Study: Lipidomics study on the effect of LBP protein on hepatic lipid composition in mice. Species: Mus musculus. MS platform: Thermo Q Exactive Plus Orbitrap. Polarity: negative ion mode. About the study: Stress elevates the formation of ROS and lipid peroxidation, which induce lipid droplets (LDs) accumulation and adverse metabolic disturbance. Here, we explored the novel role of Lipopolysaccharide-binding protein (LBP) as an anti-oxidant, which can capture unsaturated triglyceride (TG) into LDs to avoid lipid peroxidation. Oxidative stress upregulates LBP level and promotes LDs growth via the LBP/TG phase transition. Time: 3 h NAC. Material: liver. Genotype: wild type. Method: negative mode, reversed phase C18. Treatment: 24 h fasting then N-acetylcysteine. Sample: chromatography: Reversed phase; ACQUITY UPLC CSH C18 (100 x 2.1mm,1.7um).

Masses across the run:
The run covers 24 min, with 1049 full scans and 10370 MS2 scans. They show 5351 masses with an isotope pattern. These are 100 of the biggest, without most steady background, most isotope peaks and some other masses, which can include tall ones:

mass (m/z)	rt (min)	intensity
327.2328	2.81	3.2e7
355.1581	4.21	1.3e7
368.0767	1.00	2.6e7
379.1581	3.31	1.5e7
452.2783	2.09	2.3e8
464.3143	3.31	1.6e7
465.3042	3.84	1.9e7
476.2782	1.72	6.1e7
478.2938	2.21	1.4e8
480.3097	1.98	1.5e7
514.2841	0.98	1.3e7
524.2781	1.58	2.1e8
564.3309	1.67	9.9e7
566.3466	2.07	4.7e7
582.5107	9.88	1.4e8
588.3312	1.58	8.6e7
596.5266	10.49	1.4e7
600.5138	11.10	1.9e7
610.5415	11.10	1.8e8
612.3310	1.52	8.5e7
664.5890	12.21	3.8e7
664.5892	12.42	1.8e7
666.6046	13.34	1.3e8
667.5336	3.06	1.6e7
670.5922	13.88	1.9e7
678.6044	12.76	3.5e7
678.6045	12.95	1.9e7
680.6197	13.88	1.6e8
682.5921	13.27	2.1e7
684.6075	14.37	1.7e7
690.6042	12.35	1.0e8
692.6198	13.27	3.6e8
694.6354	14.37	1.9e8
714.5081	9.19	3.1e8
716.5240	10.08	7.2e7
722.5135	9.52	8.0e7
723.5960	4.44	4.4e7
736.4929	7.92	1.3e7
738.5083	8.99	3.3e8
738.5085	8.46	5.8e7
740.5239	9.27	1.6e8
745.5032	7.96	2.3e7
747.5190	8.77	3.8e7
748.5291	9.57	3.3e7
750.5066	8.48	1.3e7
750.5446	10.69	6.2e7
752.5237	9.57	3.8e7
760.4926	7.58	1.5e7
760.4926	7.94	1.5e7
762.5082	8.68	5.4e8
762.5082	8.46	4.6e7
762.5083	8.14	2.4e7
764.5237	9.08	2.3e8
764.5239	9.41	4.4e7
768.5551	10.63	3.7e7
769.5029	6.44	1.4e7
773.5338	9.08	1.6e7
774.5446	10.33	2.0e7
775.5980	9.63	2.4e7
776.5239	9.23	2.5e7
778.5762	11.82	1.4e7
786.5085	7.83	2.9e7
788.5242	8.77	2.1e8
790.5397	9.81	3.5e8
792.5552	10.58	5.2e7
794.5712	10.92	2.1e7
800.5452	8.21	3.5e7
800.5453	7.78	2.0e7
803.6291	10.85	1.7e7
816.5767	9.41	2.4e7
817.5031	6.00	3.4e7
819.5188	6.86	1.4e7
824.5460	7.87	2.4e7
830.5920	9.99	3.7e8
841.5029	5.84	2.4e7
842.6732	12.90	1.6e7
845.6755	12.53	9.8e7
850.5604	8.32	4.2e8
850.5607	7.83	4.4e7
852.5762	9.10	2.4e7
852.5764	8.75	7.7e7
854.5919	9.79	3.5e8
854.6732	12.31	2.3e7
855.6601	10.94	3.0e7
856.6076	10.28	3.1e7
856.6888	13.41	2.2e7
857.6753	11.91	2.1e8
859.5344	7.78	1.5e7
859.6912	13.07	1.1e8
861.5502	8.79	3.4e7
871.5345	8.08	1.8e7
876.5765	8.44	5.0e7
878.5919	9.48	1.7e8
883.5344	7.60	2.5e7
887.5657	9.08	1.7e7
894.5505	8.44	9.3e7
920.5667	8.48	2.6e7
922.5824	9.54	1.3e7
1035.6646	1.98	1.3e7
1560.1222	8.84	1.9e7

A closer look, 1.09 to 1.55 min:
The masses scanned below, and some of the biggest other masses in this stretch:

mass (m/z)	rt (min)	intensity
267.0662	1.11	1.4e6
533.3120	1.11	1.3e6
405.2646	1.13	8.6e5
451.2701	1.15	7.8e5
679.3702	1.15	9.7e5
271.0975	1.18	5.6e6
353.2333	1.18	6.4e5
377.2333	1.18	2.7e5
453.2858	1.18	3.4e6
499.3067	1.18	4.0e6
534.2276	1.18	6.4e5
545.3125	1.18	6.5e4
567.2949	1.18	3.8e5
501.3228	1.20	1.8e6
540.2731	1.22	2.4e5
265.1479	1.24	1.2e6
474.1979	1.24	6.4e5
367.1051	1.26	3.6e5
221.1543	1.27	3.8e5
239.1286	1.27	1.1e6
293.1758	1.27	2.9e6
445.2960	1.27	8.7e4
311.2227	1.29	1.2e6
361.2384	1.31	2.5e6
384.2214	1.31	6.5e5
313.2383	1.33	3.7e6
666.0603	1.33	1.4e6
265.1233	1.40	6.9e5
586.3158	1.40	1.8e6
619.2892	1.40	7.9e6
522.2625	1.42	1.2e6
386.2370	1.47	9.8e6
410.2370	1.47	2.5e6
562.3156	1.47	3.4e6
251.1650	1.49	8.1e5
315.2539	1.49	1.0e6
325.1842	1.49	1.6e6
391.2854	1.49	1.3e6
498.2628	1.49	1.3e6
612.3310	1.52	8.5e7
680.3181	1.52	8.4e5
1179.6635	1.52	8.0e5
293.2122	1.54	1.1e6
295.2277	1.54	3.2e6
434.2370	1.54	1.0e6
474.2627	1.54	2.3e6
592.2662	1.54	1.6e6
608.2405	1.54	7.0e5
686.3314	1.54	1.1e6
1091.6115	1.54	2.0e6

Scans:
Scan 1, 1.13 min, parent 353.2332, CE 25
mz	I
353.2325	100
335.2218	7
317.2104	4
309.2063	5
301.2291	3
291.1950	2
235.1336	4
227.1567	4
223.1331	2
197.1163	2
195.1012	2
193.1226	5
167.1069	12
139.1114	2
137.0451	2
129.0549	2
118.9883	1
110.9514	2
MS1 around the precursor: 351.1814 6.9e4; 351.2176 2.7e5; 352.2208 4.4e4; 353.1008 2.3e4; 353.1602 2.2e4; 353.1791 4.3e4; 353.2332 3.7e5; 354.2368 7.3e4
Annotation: C20H33O5-; most likely C20H34O5 as [M-H]-. No structure assigned.
Assigned peaks:
353.2325 = C20H33O5- precursor
335.2218 = C20H31O4- loss of H2O
309.2063 = C18H29O4- loss of C2H4O
235.1336 = C14H19O3-
223.1331 = C13H19O3-
193.1226 = C12H17O2-
167.1069 = C10H15O2-
137.0451 = C4H9O5-
129.0549 = C6H9O3-

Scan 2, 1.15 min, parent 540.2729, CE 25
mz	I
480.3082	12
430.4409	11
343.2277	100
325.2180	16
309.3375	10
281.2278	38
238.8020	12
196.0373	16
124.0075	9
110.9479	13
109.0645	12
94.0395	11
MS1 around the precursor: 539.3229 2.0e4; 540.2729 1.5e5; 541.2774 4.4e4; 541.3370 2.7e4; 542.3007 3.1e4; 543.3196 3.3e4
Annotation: [M-H]- of LPE 22:6;O, C27H44NO8P.
Assigned peaks:
343.2277 = C22H31O3-
325.2180 = C22H29O2-
281.2278 = C21H29-
196.0373 = C5H11NO5P-

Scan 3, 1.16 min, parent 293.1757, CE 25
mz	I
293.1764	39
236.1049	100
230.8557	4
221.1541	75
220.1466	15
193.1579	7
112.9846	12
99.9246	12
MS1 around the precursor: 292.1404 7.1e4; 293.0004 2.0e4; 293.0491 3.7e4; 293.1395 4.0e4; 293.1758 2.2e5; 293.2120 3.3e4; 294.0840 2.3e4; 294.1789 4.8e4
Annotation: C17H25O4-; most likely C17H26O4 as [M-H]-. No structure assigned.
Assigned peaks:
293.1764 = C17H25O4- precursor
236.1049 = C13H16O4-•
221.1541 = C14H21O2- loss of C3H4O2
220.1466 = C14H20O2-•
Candidates for C17H26O4 [M-H]-, with the chance of each:
CC(C)(C)C1=CC(O)(CCC(=O)O)C=C(C(C)(C)C)C1=O: 36%
CCOC(=O)C1=CC(O)(C(C)(C)C)C(=O)C(C(C)(C)C)=C1: 4%
(3,5-ditert-butyl-4-hydroxyphenyl) 3-hydroxypropanoate, CC(C)(C)c1cc(OC(=O)CCO)cc(C(C)(C)C)c1O: 4%
not listed: 56%

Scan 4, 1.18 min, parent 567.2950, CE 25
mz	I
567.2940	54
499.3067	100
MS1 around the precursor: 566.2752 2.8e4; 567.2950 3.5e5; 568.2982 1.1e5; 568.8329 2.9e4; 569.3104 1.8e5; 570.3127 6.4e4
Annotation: Best ion formula, uncertain: C31H44NaO8-. Another ion of the same compound would help confirm this.
Assigned peaks:
567.2940 = C31H44NaO8- precursor
499.3067 = C30H43O6- loss of CHNaO2

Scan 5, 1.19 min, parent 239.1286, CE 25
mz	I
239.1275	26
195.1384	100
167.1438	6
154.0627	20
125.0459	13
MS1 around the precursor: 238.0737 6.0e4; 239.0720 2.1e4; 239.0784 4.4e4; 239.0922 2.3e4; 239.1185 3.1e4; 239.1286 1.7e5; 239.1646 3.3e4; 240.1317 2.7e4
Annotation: C13H19O4-; most likely C13H20O4 as [M-H]-. No structure assigned.
Assigned peaks:
239.1275 = C13H19O4- precursor
195.1384 = C12H19O2- loss of CO2
167.1438 = C11H19O- loss of C2O3
154.0627 = C8H10O3-•
Candidates for C13H20O4 [M-H]-, with the chance of each:
CC(C)CC(=O)C1=C(O)C(CC(C)C)OC1=O: 7%
CC(C)(C)C(=O)C1(O)OC(=O)C=C1C(C)(C)C (in silico): 7%
not listed: 86%

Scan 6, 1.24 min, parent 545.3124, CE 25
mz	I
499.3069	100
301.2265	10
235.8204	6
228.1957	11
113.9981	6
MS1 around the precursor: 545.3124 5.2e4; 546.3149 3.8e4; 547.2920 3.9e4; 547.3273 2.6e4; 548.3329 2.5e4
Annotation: The ion is C31H45O8-.
Assigned peaks:
499.3069 = C30H43O6- loss of CH2O2

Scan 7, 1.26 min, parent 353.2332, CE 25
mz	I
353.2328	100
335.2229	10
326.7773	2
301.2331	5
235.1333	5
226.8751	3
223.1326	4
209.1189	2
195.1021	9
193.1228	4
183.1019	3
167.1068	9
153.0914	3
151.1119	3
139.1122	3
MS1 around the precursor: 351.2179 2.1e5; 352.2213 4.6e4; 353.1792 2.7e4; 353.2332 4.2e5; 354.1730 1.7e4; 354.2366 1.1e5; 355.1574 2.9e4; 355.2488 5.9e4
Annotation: C20H33O5-; most likely C20H34O5 as [M-H]-. No structure assigned.
Assigned peaks:
353.2328 = C20H33O5- precursor
335.2229 = C20H31O4- loss of H2O
235.1333 = C14H19O3-
209.1189 = C12H17O3-
195.1021 = C11H15O3-
193.1228 = C12H17O2-
183.1019 = C10H15O3-
167.1068 = C10H15O2-
153.0914 = C9H13O2-
151.1119 = C10H15O-
139.1122 = C9H15O-

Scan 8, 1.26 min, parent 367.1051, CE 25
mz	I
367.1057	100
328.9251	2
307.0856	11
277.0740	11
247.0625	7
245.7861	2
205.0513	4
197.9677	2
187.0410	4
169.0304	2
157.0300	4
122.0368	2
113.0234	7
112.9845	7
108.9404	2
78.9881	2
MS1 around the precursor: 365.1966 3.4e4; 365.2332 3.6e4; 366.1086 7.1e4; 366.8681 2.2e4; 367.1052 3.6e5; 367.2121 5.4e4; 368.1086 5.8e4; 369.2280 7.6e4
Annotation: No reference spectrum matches. Formula: undetermined. Losses from the precursor: C6H10O5 to 205.0513, C6H12O6 to 187.0410.

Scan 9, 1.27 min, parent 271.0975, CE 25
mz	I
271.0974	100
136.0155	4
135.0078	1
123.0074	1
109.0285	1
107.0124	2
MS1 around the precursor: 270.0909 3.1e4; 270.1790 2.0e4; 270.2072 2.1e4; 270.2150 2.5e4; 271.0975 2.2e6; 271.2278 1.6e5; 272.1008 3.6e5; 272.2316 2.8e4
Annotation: Best ion formula, uncertain: C16H15O4-. This scan alone may not settle the call.
Assigned peaks:
271.0974 = C16H15O4- precursor
136.0155 = C7H4O3-•
109.0285 = C6H5O2-

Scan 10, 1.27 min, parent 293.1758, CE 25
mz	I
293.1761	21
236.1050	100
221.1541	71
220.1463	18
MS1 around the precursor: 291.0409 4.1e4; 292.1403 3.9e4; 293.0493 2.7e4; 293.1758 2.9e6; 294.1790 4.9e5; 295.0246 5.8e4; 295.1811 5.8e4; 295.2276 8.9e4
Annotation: C17H25O4-; most likely C17H26O4 as [M-H]-. No structure assigned.
Assigned peaks:
293.1761 = C17H25O4- precursor
236.1050 = C13H16O4-•
221.1541 = C14H21O2- loss of C3H4O2
220.1463 = C14H20O2-•
Candidates for C17H26O4 [M-H]-, with the chance of each:
CC(C)(C)C1=CC(O)(CCC(=O)O)C=C(C(C)(C)C)C1=O: 37%
CCOC(=O)C1=CC(O)(C(C)(C)C)C(=O)C(C(C)(C)C)=C1: 4%
(3,5-ditert-butyl-4-hydroxyphenyl) 3-hydroxypropanoate, CC(C)(C)c1cc(OC(=O)CCO)cc(C(C)(C)C)c1O: 4%
not listed: 55%

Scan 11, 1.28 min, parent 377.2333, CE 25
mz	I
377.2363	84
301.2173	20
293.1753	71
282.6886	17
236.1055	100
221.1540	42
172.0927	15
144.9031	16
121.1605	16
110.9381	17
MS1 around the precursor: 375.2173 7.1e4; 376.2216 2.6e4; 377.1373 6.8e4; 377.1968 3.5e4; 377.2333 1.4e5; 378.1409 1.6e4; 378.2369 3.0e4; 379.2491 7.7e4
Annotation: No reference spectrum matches. Formula candidates: C22H33O5- 0.88. If right, neutral C22H34O5, [M-H]-. Under C22H33O5-: assigned ions: 301.2173 C20H29O2-, 293.1753 C17H25O4-, 221.1540 C14H21O2-.

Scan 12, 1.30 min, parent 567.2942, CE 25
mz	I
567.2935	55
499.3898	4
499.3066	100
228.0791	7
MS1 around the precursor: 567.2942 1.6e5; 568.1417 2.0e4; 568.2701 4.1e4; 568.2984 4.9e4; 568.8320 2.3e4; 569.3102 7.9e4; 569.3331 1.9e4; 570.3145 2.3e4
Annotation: Comes out with scan 6, and together they fit one molecule, C30H44O6, as [M+HCOO]- there and [M-H+HCOONa]- here. The ion is then C31H44NaO8-.
Assigned peaks:
567.2935 = C31H44NaO8- precursor
499.3066 = C30H43O6- loss of CHNaO2

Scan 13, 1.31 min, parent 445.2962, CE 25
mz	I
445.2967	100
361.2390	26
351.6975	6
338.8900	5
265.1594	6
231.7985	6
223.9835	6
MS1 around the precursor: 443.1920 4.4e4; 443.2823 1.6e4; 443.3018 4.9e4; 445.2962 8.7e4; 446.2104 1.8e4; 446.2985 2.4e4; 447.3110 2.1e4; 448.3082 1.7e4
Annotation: Best ion formula, uncertain: C27H41O5-.

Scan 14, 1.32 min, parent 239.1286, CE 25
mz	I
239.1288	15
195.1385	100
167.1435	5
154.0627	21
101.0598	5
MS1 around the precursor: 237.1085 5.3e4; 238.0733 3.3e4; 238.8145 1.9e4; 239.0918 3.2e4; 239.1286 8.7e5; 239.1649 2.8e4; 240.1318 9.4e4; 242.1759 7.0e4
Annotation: C13H19O4-; most likely C13H20O4 as [M-H]-. No structure assigned.
Assigned peaks:
239.1288 = C13H19O4- precursor
195.1385 = C12H19O2- loss of CO2
167.1435 = C11H19O- loss of C2O3
154.0627 = C8H10O3-•
101.0598 = C5H9O2-
Candidates for C13H20O4 [M-H]-, with the chance of each:
CC(C)CC(=O)C1=C(O)C(CC(C)C)OC1=O: 7%
CC(C)(C)C(=O)C1(O)OC(=O)C=C1C(C)(C)C (in silico): 7%
not listed: 86%

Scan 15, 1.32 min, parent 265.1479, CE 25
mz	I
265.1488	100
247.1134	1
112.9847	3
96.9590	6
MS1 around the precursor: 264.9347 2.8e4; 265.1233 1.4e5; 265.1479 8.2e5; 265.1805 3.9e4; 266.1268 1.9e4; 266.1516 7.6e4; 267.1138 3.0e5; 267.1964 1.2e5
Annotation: Best ion formula, uncertain: C12H25O4S-.
Assigned peaks:
265.1488 = C12H25O4S- precursor
96.9590 = HO4S-
Candidates for C12H26O4S [M-H]-, with the chance of each:
Dodecyl sulfate, CCCCCCCCCCCCOS(=O)(=O)O: 27%
not listed: 73%

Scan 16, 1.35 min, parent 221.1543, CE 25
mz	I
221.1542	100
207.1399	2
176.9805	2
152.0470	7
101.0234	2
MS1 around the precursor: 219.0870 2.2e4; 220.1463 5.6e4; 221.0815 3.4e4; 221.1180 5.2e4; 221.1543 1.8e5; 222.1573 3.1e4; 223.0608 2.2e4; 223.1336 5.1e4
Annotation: The ion is C14H21O2-. Possibly formed in the source.

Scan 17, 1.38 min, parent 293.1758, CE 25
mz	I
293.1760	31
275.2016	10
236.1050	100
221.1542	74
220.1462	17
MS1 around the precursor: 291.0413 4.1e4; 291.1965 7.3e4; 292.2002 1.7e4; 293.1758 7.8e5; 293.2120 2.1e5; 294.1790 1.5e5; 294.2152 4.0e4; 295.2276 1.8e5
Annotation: C17H25O4-; most likely C17H26O4 as [M-H]-. No structure assigned.
Assigned peaks:
293.1760 = C17H25O4- precursor
236.1050 = C13H16O4-•
221.1542 = C14H21O2- loss of C3H4O2
220.1462 = C14H20O2-•
Candidates for C17H26O4 [M-H]-, with the chance of each:
CC(C)(C)C1=CC(O)(CCC(=O)O)C=C(C(C)(C)C)C1=O: 36%
CCOC(=O)C1=CC(O)(C(C)(C)C)C(=O)C(C(C)(C)C)=C1: 4%
(3,5-ditert-butyl-4-hydroxyphenyl) 3-hydroxypropanoate, CC(C)(C)c1cc(OC(=O)CCO)cc(C(C)(C)C)c1O: 4%
not listed: 56%

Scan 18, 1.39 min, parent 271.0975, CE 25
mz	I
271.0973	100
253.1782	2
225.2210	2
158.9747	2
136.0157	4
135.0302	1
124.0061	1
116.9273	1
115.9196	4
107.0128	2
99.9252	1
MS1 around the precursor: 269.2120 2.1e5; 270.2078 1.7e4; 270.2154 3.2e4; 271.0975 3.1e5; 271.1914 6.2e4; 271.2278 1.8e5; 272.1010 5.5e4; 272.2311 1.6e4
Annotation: Best ion formula, uncertain: C16H15O4-. This scan alone may not settle the call.

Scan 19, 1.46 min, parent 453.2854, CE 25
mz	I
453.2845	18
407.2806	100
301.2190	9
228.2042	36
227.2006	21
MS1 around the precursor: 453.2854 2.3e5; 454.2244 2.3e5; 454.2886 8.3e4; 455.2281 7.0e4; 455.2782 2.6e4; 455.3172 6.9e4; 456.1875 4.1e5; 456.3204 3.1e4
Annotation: The ion is C25H41O7-.
Assigned peaks:
453.2845 = C25H41O7- precursor
407.2806 = C24H39O5- loss of CH2O2
227.2006 = C14H27O2-

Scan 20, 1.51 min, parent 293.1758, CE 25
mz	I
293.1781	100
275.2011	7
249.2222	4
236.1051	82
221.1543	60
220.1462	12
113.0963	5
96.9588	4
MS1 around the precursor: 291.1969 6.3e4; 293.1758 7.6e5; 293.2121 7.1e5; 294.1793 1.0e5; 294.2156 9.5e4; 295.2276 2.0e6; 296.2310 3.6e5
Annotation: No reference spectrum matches. Formula candidates: C17H25O4- 0.88. Under C17H25O4-: assigned ions: 221.1543 C14H21O2-, 113.0963 C7H13O-.

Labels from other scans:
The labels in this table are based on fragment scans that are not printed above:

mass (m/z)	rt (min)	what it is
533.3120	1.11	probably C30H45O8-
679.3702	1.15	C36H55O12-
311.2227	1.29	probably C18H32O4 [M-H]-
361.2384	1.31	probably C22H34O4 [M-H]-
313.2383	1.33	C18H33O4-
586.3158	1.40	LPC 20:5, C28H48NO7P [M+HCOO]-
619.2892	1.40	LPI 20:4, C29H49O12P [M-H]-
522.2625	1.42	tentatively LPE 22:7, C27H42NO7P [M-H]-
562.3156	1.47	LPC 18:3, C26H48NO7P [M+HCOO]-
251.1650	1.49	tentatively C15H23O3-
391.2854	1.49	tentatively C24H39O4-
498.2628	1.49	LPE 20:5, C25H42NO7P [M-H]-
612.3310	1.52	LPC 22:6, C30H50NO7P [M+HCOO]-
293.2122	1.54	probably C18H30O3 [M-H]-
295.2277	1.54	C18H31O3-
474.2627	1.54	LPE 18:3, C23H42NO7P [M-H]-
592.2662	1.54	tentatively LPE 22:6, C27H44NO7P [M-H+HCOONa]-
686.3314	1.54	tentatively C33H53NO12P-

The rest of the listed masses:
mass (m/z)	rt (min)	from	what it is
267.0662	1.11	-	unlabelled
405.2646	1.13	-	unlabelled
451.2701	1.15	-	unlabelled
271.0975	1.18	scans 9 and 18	tentatively C16H15O4-
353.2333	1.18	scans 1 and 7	probably C20H34O5 [M-H]-
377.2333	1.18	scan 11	unlabelled
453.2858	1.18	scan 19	C25H41O7-
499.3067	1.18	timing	probably [M-H]- of the molecule that gives 545.3125 (C30H44O6)
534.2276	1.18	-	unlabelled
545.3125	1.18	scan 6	C31H45O8-, which with 499.3067 and 567.2949 fits [M+HCOO]- of C30H44O6
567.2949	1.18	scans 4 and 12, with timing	probably [M-H+HCOONa]- of the molecule that gives 545.3125 (C30H44O6)
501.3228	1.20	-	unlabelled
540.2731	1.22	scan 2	LPE 22:6;O, C27H44NO8P [M-H]-
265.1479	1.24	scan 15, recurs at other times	tentatively C12H25O4S- (perhaps background, or a peak's tail)
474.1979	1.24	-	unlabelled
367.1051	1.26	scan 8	unlabelled
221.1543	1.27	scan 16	probably C14H21O2-
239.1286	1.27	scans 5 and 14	probably C13H20O4 [M-H]-
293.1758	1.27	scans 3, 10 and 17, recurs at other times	probably C17H26O4 [M-H]- (perhaps background, or a peak's tail)
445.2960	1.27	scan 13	tentatively C27H41O5-
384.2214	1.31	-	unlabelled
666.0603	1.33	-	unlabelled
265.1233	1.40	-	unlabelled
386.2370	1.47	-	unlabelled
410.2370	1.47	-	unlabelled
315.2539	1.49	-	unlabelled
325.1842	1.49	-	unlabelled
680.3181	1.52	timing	probably [M+HCOO+HCOONa]- of the molecule that gives 612.3310 (LPC 22:6)
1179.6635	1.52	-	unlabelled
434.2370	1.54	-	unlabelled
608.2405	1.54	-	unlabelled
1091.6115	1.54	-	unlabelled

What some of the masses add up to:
- At 1.18 min, 3 masses probably come from one molecule, C30H44O6: 545.3125 [M+HCOO]-, 499.3067 [M-H]- and 567.2949 [M-H+HCOONa]-.
- At 1.52 min, 2 masses probably come from one molecule, LPC 22:6 (C30H50NO7P): 612.3310 [M+HCOO]- and 680.3181 [M+HCOO+HCOONa]-.